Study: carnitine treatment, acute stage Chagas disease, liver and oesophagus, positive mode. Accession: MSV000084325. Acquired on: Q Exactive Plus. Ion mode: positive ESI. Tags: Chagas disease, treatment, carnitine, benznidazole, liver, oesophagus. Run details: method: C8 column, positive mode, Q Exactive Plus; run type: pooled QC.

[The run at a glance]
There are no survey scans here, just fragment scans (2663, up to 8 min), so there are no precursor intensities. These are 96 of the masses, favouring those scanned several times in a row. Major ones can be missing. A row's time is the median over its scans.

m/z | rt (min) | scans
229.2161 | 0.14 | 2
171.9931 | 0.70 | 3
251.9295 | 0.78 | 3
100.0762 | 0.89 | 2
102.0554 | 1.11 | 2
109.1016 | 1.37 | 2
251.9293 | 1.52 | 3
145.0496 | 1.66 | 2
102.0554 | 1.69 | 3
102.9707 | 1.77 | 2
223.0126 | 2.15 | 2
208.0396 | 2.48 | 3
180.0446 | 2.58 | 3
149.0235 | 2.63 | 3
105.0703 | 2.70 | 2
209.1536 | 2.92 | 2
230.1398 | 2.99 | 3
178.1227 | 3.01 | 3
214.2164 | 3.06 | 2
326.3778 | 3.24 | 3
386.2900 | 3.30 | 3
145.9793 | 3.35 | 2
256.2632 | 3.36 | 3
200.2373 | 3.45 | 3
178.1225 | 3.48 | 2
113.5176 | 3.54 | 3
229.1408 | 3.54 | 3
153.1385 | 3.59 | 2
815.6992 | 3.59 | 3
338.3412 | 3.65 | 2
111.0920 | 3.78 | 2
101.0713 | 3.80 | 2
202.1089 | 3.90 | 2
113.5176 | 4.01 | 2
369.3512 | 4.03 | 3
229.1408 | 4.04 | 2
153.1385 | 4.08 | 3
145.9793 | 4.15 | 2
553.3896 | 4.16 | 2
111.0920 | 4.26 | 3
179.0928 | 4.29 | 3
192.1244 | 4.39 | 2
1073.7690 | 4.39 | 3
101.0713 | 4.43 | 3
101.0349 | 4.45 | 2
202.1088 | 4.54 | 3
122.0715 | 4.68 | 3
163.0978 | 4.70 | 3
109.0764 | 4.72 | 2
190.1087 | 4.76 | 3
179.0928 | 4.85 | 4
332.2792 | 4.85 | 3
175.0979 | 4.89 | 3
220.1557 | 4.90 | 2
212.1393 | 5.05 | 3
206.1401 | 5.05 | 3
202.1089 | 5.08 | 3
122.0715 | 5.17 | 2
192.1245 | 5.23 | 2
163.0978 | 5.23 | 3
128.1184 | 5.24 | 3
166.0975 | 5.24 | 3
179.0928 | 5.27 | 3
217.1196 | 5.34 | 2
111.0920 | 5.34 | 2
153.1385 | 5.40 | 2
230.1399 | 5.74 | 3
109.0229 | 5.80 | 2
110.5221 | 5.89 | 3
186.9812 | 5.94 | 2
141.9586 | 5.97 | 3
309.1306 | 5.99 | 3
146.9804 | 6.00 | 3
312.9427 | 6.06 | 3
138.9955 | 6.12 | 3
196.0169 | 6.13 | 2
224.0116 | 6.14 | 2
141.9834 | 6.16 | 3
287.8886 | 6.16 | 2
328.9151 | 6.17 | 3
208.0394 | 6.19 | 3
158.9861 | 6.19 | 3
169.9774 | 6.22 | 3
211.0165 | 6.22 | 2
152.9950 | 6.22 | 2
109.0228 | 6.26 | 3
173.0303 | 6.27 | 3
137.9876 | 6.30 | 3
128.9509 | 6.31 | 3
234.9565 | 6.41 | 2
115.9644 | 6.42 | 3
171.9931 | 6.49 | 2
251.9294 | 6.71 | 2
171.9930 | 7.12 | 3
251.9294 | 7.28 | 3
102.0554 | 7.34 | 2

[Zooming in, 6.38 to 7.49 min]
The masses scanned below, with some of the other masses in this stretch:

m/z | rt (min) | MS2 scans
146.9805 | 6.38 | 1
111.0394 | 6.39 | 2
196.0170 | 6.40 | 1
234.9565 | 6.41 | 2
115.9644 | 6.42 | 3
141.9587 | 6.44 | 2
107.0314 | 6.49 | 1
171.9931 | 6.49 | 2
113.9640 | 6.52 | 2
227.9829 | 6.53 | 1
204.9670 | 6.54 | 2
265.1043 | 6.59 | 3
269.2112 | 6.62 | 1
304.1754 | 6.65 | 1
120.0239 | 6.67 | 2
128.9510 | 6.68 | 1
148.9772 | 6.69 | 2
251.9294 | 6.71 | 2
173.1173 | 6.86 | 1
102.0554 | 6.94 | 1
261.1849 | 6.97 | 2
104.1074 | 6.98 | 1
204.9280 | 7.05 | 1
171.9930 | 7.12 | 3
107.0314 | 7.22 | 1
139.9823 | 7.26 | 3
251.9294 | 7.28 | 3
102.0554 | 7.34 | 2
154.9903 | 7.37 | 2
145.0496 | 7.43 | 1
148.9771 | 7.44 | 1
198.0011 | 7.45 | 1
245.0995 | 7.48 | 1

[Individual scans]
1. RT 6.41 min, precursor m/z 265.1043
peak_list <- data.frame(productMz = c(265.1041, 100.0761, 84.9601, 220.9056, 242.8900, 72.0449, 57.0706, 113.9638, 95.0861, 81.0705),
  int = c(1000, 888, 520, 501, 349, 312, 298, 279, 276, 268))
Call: Best ion formula, uncertain: C12H18NaO5+. This scan alone may not settle the call. Much of the strong signal is not assigned to this ion.

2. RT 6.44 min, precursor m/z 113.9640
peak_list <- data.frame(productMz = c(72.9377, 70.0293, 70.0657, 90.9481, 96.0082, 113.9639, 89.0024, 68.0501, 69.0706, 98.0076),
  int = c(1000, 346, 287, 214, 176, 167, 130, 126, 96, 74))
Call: Probably not a sample metabolite as such: iron adduct ion, FeC2H4NO+. This scan alone may not settle the call. Estimated probability 0.95.

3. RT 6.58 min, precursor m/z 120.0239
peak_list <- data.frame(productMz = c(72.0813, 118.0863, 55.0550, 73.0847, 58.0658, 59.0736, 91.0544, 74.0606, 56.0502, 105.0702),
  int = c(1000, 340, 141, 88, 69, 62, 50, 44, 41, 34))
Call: Fragments with one fitting formula: 55.0550 C4H7+.

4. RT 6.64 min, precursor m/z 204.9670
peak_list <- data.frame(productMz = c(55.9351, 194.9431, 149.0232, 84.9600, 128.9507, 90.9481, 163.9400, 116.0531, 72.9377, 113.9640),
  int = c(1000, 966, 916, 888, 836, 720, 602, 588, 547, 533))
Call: Probably not a sample metabolite as such: iron adduct ion, FeC4H7NO5+. This scan alone may not settle the call. Estimated probability 0.92.

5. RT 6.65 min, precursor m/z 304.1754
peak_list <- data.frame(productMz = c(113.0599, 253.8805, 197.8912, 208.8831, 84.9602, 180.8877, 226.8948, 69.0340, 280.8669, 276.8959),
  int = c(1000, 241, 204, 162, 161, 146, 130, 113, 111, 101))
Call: Tentatively C=C(C)C(=O)OCCOCCOCCOC(=O)C(=C)C (C14H22O6, [M+NH4]+). Much of the strong signal is not assigned to this ion.

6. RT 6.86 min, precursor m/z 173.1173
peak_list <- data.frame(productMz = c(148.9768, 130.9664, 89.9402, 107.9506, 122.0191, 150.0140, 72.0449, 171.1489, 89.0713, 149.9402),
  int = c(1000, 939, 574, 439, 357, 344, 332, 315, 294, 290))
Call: Unassigned.

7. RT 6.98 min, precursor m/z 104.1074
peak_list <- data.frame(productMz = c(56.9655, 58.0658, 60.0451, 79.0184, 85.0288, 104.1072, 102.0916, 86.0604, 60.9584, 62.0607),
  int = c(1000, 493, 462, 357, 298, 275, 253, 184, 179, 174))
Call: Best ion formula, uncertain: C5H14NO+. Much of the strong signal is not assigned to this ion.

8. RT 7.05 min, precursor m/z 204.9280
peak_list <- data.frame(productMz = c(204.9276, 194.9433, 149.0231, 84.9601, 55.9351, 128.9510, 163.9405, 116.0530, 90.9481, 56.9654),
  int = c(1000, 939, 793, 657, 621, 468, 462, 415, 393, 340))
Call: Not annotated.

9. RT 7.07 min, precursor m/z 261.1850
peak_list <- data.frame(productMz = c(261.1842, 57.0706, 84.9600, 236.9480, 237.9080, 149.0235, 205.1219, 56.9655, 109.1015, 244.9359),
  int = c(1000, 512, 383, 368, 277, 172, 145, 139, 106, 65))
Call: Best ion formula, uncertain: C17H25O2+.

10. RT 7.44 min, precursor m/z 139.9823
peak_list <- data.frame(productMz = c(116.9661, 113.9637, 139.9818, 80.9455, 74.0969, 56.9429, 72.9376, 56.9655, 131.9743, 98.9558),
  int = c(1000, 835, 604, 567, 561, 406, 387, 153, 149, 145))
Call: Likely inorganic or metal-containing ion. Estimated probability 0.80.

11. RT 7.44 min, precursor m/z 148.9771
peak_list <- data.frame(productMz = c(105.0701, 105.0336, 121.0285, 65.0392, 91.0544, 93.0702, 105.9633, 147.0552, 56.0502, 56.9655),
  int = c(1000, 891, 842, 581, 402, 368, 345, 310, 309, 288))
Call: Likely inorganic or metal-containing ion. This scan alone may not settle the call. Estimated probability 0.78.

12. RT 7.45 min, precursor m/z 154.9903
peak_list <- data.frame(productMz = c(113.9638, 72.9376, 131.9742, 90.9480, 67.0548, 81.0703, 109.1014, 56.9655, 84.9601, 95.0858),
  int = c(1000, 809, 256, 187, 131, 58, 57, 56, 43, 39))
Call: Probably not a sample metabolite as such: iron adduct ion, FeC4H7N2O+. Estimated probability 0.94.

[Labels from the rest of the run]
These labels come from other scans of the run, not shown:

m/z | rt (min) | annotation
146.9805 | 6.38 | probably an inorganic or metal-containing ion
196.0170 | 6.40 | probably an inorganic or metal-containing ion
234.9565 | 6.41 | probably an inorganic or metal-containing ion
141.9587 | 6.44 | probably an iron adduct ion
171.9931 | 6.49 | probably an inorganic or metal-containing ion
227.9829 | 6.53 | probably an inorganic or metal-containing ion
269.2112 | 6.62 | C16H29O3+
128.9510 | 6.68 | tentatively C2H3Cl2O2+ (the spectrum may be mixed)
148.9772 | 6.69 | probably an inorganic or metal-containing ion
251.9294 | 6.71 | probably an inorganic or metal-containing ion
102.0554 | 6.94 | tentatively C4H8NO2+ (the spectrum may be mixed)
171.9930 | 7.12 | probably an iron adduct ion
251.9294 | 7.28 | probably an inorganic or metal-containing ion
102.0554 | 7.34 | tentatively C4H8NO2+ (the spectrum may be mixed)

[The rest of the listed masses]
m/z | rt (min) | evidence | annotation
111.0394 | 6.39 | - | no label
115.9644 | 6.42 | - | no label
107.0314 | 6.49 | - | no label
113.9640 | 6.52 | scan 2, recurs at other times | probably an iron adduct ion (perhaps background, or a peak's tail)
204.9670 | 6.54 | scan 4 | probably an iron adduct ion
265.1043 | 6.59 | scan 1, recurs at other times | tentatively C12H18NaO5+ (the spectrum may be mixed) (perhaps background, or a peak's tail)
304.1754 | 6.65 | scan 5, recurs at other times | tentatively C=C(C)C(=O)OCCOCCOCCOC(=O)C(=C)C, C14H22O6 [M+NH4]+ (the spectrum may be mixed), usually a lab contaminant (perhaps background, or a peak's tail)
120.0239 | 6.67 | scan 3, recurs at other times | no label (perhaps background, or a peak's tail)
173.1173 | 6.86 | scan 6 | no label
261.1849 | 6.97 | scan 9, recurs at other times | tentatively C17H25O2+ (perhaps background, or a peak's tail)
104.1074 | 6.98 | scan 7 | tentatively C5H14NO+ (the spectrum may be mixed)
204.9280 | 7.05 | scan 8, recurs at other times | no label (perhaps background, or a peak's tail)
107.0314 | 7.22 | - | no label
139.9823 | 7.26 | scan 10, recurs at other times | probably an inorganic or metal-containing ion (perhaps background, or a peak's tail)
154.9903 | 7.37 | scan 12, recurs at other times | probably an iron adduct ion (perhaps background, or a peak's tail)
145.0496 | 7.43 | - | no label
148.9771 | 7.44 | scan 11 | probably an inorganic or metal-containing ion
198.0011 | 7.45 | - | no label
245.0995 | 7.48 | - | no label